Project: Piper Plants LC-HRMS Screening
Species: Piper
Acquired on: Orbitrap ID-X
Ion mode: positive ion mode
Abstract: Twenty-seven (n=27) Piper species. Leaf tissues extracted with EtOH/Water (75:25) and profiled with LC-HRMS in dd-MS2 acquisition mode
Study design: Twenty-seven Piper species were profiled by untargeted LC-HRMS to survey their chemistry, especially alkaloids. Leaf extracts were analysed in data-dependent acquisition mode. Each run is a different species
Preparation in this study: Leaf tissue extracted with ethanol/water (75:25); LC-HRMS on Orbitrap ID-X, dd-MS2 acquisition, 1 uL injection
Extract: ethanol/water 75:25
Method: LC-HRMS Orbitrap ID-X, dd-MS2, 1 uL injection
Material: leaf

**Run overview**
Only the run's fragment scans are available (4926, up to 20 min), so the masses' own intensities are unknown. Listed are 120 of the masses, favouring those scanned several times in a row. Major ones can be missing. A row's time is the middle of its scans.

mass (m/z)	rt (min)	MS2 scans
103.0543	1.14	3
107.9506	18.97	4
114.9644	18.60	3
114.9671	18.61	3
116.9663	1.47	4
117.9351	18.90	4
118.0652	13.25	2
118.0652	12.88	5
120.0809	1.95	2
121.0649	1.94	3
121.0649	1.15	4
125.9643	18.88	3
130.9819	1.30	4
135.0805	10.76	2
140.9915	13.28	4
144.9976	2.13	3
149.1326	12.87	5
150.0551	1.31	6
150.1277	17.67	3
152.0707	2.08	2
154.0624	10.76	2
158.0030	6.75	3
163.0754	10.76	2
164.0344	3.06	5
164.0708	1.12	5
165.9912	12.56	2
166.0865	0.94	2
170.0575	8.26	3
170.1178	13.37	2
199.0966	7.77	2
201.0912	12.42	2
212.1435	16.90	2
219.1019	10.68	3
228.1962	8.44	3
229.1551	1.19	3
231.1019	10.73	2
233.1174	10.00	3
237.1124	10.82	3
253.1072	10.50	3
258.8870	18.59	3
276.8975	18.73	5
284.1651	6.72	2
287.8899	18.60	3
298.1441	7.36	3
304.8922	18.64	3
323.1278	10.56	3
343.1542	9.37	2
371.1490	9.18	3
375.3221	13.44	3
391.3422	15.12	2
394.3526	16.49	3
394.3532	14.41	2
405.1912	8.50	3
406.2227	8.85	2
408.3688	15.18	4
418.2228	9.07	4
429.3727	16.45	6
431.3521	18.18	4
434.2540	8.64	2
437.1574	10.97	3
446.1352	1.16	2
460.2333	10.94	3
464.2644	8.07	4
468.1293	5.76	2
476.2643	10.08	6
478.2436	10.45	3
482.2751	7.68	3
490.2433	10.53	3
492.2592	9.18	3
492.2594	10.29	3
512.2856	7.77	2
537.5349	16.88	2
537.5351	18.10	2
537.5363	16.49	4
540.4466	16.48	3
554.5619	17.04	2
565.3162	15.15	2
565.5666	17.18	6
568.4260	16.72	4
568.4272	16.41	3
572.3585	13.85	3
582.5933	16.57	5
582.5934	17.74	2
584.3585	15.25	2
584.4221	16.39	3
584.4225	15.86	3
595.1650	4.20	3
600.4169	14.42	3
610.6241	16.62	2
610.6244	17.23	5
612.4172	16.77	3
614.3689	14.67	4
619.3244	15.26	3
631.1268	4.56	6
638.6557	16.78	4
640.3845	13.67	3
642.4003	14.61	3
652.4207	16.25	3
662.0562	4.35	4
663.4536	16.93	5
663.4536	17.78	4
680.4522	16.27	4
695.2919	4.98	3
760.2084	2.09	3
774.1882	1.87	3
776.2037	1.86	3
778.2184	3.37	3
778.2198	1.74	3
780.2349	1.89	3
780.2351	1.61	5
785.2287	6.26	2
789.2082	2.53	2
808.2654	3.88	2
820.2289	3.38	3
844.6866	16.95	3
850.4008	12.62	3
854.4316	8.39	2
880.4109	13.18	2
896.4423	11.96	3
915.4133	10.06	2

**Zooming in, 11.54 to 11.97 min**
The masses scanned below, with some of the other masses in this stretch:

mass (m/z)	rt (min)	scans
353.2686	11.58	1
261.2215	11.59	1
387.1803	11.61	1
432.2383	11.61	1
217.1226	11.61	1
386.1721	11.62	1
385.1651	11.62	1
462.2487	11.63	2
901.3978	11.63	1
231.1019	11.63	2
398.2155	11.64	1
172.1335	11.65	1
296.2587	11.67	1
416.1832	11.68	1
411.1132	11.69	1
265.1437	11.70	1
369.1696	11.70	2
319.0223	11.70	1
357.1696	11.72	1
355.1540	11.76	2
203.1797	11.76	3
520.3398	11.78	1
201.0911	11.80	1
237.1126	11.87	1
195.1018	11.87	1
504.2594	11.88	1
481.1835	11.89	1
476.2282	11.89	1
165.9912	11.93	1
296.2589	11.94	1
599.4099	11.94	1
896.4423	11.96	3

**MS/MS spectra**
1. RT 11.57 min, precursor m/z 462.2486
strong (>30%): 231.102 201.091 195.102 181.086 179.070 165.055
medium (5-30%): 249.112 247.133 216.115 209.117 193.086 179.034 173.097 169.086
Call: C25H36NO7+; most likely C25H32O7 as [M+NH4]+. No structure assigned.
Peak assignments: 249.112: C14H17O4+ | 247.133: C15H19O3+ | 231.102: C14H15O3+ | 216.115: C14H16O2+• | 209.117: C12H17O3+ | 201.091: C13H13O2+ | 195.102: C11H15O3+ | 193.086: C11H13O3+ | 181.086: C10H13O3+ | 179.070: C10H11O3+ | 179.034: C9H7O4+ | 173.097: C12H13O+ | 169.086: C9H13O3+ | 165.055: C9H9O3+

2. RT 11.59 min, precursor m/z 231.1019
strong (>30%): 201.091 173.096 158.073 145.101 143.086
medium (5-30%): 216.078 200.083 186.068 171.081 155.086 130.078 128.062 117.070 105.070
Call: The ion is C14H15O3+.
Peak assignments: 216.078: C13H12O3+• | 201.091: C13H13O2+ (loss of CH2O) | 200.083: C13H12O2+• | 173.096: C12H13O+ (loss of C2H2O2) | 171.081: C12H11O+ (loss of C2H4O2) | 158.073: C11H10O+• | 155.086: C12H11+ (loss of C2H4O3) | 145.101: C11H13+ (loss of C3H2O3) | 143.086: C11H11+ (loss of C3H4O3) | 130.078: C10H10+• | 117.070: C9H9+ | 105.070: C8H9+

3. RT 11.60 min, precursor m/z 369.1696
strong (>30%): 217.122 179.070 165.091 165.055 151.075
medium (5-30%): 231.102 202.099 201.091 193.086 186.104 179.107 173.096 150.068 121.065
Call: The ion is C22H25O5+.
Peak assignments: 231.102: C14H15O3+ | 217.122: C14H17O2+ | 202.099: C13H14O2+• | 201.091: C13H13O2+ | 193.086: C11H13O3+ | 179.107: C11H15O2+ | 179.070: C10H11O3+ | 173.096: C12H13O+ | 165.091: C10H13O2+ | 165.055: C9H9O3+ | 151.075: C9H11O2+ | 121.065: C8H9O+

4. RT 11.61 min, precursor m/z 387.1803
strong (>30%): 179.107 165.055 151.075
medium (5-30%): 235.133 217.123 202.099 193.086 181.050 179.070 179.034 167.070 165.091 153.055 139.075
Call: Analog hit: Kadsurin A | C=CCC1=CC2(OC)C(C)C(c3ccc4c(c3)OCO4)OC2(OC)CC1=O | [M+H]+ | delta +14.0157 | +CH2. Ion C22H27O6+, neutral C22H26O6. Treat the relationship as a lead only.
Peak assignments: 235.133: C14H19O3+ | 217.123: C14H17O2+ | 202.099: C13H14O2+• | 193.086: C11H13O3+ | 179.107: C11H15O2+ | 179.070: C10H11O3+ | 167.070: C9H11O3+ | 165.091: C10H13O2+ | 165.055: C9H9O3+ | 151.075: C9H11O2+ | 139.075: C8H11O2+

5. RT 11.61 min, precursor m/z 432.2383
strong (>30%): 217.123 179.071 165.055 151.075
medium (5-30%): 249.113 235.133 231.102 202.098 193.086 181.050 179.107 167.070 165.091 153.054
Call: Tentative composition C24H34NO6+.
Peak assignments: 249.113: C14H17O4+ | 235.133: C14H19O3+ | 231.102: C14H15O3+ | 217.123: C14H17O2+ | 202.098: C13H14O2+• | 193.086: C11H13O3+ | 181.050: C9H9O4+ | 179.107: C11H15O2+ | 179.071: C10H11O3+ | 167.070: C9H11O3+ | 165.091: C10H13O2+ | 165.055: C9H9O3+ | 153.054: C8H9O3+ | 151.075: C9H11O2+

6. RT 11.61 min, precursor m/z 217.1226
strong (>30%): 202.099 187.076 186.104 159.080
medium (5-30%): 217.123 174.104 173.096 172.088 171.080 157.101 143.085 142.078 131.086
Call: The ion is C14H17O2+.
Peak assignments: 217.123: precursor | 202.099: C13H14O2+• | 187.076: C12H11O2+ (loss of C2H6) | 186.104: C13H14O+• | 173.096: C12H13O+ (loss of C2H4O) | 171.080: C12H11O+ (loss of C2H6O) | 159.080: C11H11O+ (loss of C3H6O) | 157.101: C12H13+ (loss of C2H4O2) | 143.085: C11H11+ (loss of C3H6O2) | 142.078: C11H10+• | 131.086: C10H11+ (loss of C4H6O2)

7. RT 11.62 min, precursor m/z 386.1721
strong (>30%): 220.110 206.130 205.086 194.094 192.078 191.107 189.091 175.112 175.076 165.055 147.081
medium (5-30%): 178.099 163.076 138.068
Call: Tentative formulas, best first: C20H24N3O5+ 0.08.

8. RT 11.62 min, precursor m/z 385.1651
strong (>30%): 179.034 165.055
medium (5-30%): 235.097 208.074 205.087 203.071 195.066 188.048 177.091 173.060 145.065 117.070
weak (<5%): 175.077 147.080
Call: Tentative composition C22H25O6+.
Peak assignments: 205.087: C12H13O3+ | 203.071: C12H11O3+ | 195.066: C10H11O4+ | 179.034: C9H7O4+ | 177.091: C11H13O2+ | 173.060: C11H9O2+ | 165.055: C9H9O3+ | 147.080: C10H11O+ | 145.065: C10H9O+ | 117.070: C9H9+

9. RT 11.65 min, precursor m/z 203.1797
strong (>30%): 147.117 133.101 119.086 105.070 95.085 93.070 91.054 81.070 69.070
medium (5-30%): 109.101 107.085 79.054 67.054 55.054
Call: The ion is C15H23+.
Peak assignments: 147.117: C11H15+ (loss of C4H8) | 133.101: C10H13+ (loss of C5H10) | 119.086: C9H11+ (loss of C6H12) | 109.101: C8H13+ (loss of C7H10) | 107.085: C8H11+ (loss of C7H12) | 105.070: C8H9+ (loss of C7H14) | 95.085: C7H11+ | 93.070: C7H9+ | 91.054: C7H7+ | 81.070: C6H9+ | 79.054: C6H7+ | 69.070: C5H9+ | 67.054: C5H7+ | 55.054: C4H7+

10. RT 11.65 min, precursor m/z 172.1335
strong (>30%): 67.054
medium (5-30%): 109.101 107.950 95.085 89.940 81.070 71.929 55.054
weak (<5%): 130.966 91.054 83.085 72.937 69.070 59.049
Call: The ion is C9H18NO2+.
Peak assignments: 109.101: C8H13+ (loss of CH5NO2) | 95.085: C7H11+ (loss of C2H7NO2) | 81.070: C6H9+ (loss of C3H9NO2) | 67.054: C5H7+ | 59.049: C3H7O+ | 55.054: C4H7+

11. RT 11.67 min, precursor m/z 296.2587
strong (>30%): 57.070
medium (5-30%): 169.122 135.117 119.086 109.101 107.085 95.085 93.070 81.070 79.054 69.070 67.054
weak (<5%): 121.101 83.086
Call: The ion is C18H34NO2+.
Peak assignments: 169.122: C10H17O2+ | 135.117: C10H15+ | 121.101: C9H13+ | 119.086: C9H11+ | 109.101: C8H13+ | 107.085: C8H11+ | 95.085: C7H11+ | 93.070: C7H9+ | 83.086: C6H11+ | 81.070: C6H9+ | 79.054: C6H7+ | 69.070: C5H9+ | 67.054: C5H7+ | 57.070: C4H9+

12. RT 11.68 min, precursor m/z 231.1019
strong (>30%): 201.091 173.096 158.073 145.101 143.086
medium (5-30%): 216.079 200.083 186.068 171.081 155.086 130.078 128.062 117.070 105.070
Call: The ion is C14H15O3+.
Peak assignments: 216.079: C13H12O3+• | 201.091: C13H13O2+ (loss of CH2O) | 200.083: C13H12O2+• | 186.068: C12H10O2+• | 173.096: C12H13O+ (loss of C2H2O2) | 171.081: C12H11O+ (loss of C2H4O2) | 158.073: C11H10O+• | 155.086: C12H11+ (loss of C2H4O3) | 145.101: C11H13+ (loss of C3H2O3) | 143.086: C11H11+ (loss of C3H4O3) | 130.078: C10H10+• | 117.070: C9H9+ | 105.070: C8H9+

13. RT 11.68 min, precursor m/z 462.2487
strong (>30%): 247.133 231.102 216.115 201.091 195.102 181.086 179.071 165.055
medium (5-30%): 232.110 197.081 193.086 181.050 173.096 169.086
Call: C25H36NO7+; most likely C25H32O7 as [M+NH4]+. No structure assigned.
Peak assignments: 247.133: C15H19O3+ | 232.110: C14H16O3+• | 231.102: C14H15O3+ | 216.115: C14H16O2+• | 201.091: C13H13O2+ | 197.081: C10H13O4+ | 195.102: C11H15O3+ | 193.086: C11H13O3+ | 181.086: C10H13O3+ | 181.050: C9H9O4+ | 179.071: C10H11O3+ | 173.096: C12H13O+ | 169.086: C9H13O3+ | 165.055: C9H9O3+

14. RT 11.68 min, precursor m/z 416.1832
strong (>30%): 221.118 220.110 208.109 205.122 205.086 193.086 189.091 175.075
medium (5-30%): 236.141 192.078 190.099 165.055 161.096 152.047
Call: Tentative formulas, best first: C19H31NO7P+ 0.20.

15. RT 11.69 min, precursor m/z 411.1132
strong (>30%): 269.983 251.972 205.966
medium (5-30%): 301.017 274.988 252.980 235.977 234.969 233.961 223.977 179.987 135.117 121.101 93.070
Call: Low-mass fragments fit 135.117 C10H15+, 121.101 C9H13+, 93.070 C7H9+.

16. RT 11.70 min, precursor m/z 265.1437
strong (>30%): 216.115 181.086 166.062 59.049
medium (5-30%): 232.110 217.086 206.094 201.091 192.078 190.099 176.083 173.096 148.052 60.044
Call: The ion is C15H21O4+.
Peak assignments: 232.110: C14H16O3+• | 217.086: C13H13O3+ | 216.115: C14H16O2+• | 206.094: C12H14O3+• | 201.091: C13H13O2+ | 192.078: C11H12O3+• | 190.099: C12H14O2+• | 181.086: C10H13O3+ (loss of C5H8O) | 176.083: C11H12O2+• | 173.096: C12H13O+ (loss of C3H8O3) | 166.062: C9H10O3+• | 59.049: C3H7O+

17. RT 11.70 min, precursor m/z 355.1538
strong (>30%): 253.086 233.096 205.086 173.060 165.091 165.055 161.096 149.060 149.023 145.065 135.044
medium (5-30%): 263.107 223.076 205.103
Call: The ion is C21H23O5+.
Peak assignments: 263.107: C18H15O2+ (loss of C3H8O3) | 253.086: C16H13O3+ | 233.096: C17H13O+ | 223.076: C15H11O2+ | 205.086: C12H13O3+ | 173.060: C11H9O2+ | 165.091: C10H13O2+ | 165.055: C9H9O3+ | 161.096: C11H13O+ | 149.060: C9H9O2+ | 149.023: C8H5O3+ | 145.065: C10H9O+ | 135.044: C8H7O2+

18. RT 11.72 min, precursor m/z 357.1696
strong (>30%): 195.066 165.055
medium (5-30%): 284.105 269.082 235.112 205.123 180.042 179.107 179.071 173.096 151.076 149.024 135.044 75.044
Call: C21H25O5+; most likely C21H24O5 as [M+H]+. No structure assigned.
Peak assignments: 235.112: C17H15O+ | 205.123: C13H17O2+ | 195.066: C10H11O4+ | 180.042: C9H8O4+• | 179.107: C11H15O2+ | 179.071: C10H11O3+ | 173.096: C12H13O+ | 165.055: C9H9O3+ | 151.076: C9H11O2+ | 149.024: C8H5O3+ | 135.044: C8H7O2+ | 75.044: C3H7O2+

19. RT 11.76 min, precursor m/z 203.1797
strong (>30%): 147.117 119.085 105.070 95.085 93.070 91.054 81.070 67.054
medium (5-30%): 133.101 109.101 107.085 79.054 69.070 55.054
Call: The ion is C15H23+.
Peak assignments: 147.117: C11H15+ (loss of C4H8) | 133.101: C10H13+ (loss of C5H10) | 119.085: C9H11+ (loss of C6H12) | 109.101: C8H13+ (loss of C7H10) | 107.085: C8H11+ (loss of C7H12) | 105.070: C8H9+ (loss of C7H14) | 95.085: C7H11+ | 93.070: C7H9+ | 91.054: C7H7+ | 81.070: C6H9+ | 79.054: C6H7+ | 69.070: C5H9+ | 67.054: C5H7+ | 55.054: C4H7+

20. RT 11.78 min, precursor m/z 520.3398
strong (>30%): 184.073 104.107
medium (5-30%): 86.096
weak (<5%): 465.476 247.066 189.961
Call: Level 3: LPC 18:2 | C26H50NO7P | [M+H]+.
Peak assignments: 184.073: C5H15NO4P+ | 104.107: C5H14NO+ | 86.096: C5H12N+

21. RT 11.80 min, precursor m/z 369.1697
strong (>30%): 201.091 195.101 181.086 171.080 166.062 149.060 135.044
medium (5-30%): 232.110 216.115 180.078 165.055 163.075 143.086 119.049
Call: The ion is C22H25O5+.
Peak assignments: 216.115: C14H16O2+• | 201.091: C13H13O2+ | 195.101: C11H15O3+ | 181.086: C10H13O3+ | 180.078: C10H12O3+• | 171.080: C12H11O+ | 166.062: C9H10O3+• | 165.055: C9H9O3+ | 163.075: C10H11O2+ | 149.060: C9H9O2+ | 143.086: C11H11+ | 135.044: C8H7O2+ | 119.049: C8H7O+

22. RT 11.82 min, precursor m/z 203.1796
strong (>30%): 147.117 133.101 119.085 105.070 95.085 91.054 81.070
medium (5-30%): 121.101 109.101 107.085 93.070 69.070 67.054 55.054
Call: The ion is C15H23+.
Peak assignments: 147.117: C11H15+ (loss of C4H8) | 133.101: C10H13+ (loss of C5H10) | 121.101: C9H13+ (loss of C6H10) | 119.085: C9H11+ (loss of C6H12) | 109.101: C8H13+ (loss of C7H10) | 107.085: C8H11+ (loss of C7H12) | 105.070: C8H9+ (loss of C7H14) | 95.085: C7H11+ | 93.070: C7H9+ | 91.054: C7H7+ | 81.070: C6H9+ | 69.070: C5H9+ | 67.054: C5H7+ | 55.054: C4H7+

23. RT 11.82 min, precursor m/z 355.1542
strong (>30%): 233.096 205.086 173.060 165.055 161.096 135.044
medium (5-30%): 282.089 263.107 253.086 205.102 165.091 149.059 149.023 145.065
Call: C21H23O5+; most likely C21H22O5 as [M+H]+. No structure assigned.
Peak assignments: 282.089: C17H14O4+• | 253.086: C16H13O3+ | 233.096: C17H13O+ | 205.102: C16H13+ | 205.086: C12H13O3+ | 173.060: C11H9O2+ | 165.091: C10H13O2+ | 165.055: C9H9O3+ | 161.096: C11H13O+ | 149.059: C9H9O2+ | 149.023: C8H5O3+ | 145.065: C10H9O+ | 135.044: C8H7O2+

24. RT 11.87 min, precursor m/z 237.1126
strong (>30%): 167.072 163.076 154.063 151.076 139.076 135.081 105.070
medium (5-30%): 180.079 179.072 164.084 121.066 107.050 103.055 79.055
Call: Losses from the precursor: C5H8O4 to 105.070. Low-mass fragments fit 79.055 C6H7+.

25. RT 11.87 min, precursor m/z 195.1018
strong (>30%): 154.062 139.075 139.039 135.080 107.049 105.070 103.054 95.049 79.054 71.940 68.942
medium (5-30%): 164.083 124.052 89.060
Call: C11H15O3+; most likely C11H14O3 as [M+H]+. No structure assigned.
Peak assignments: 164.083: C10H12O2+• | 154.062: C8H10O3+• | 139.075: C8H11O2+ (loss of C3H4O) | 139.039: C7H7O3+ (loss of C4H8) | 135.080: C9H11O+ (loss of C2H4O2) | 124.052: C7H8O2+• | 107.049: C7H7O+ (loss of C4H8O2) | 105.070: C8H9+ (loss of C3H6O3) | 103.054: C8H7+ (loss of C3H8O3) | 95.049: C6H7O+ | 79.054: C6H7+

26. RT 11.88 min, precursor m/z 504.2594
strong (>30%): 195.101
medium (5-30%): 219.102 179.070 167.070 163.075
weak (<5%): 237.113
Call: Tentative composition C27H38NO8+.
Peak assignments: 219.102: C13H15O3+ | 195.101: C11H15O3+ | 179.070: C10H11O3+ | 167.070: C9H11O3+ | 163.075: C10H11O2+
Ranked candidates for C27H34O8 [M+NH4]+: CCCc1c(OCCCOc2c(C)c(C)c3c(c2C)CCC(OC(=O)O)O3)ccc(C(C)=O)c1O, p=0.10 | CCCc1c(OCCCOc2ccc3c(c2CCC)OC(OC(=O)O)CC3)ccc(C(C)=O)c1O, p=0.03 | other, p=0.87

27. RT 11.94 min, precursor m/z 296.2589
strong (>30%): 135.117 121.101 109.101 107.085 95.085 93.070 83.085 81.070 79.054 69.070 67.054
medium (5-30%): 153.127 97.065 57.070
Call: The ion is C18H34NO2+.
Peak assignments: 153.127: C10H17O+ | 135.117: C10H15+ | 121.101: C9H13+ | 109.101: C8H13+ | 107.085: C8H11+ | 97.065: C6H9O+ | 95.085: C7H11+ | 93.070: C7H9+ | 83.085: C6H11+ | 81.070: C6H9+ | 79.054: C6H7+ | 69.070: C5H9+ | 67.054: C5H7+ | 57.070: C4H9+

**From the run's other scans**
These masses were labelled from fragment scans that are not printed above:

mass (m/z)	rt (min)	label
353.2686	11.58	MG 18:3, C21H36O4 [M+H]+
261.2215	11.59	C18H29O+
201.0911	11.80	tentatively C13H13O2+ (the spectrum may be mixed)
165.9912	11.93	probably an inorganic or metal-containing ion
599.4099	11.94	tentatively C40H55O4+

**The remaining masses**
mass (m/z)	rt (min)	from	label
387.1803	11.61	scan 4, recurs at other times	probably C22H26O6 [M+H]+ (perhaps background, or a peak's tail)
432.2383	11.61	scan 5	tentatively C24H34NO6+
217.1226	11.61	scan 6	C14H17O2+
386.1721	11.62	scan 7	unassigned
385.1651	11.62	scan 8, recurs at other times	tentatively C22H25O6+ (perhaps background, or a peak's tail)
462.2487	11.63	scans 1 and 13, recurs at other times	probably C25H32O7 [M+NH4]+ (perhaps background, or a peak's tail)
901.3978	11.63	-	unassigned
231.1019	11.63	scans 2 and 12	C14H15O3+
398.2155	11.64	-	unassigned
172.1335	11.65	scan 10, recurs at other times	C9H18NO2+ (perhaps background, or a peak's tail)
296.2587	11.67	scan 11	C18H34NO2+
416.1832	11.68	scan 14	unassigned
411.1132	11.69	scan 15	unassigned
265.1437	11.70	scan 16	C15H21O4+
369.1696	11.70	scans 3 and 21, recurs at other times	C22H25O5+ (perhaps background, or a peak's tail)
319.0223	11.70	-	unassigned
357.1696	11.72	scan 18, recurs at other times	probably C21H24O5 [M+H]+ (perhaps background, or a peak's tail)
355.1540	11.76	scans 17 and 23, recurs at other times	probably C21H22O5 [M+H]+ (perhaps background, or a peak's tail)
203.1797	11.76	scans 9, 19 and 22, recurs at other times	C15H23+ (perhaps background, or a peak's tail)
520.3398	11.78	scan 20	LPC 18:2, C26H50NO7P [M+H]+
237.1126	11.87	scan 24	unassigned
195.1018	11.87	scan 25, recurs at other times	probably C11H14O3 [M+H]+ (perhaps background, or a peak's tail)
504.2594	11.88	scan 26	tentatively C27H38NO8+
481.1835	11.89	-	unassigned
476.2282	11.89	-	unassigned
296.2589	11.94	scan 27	C18H34NO2+
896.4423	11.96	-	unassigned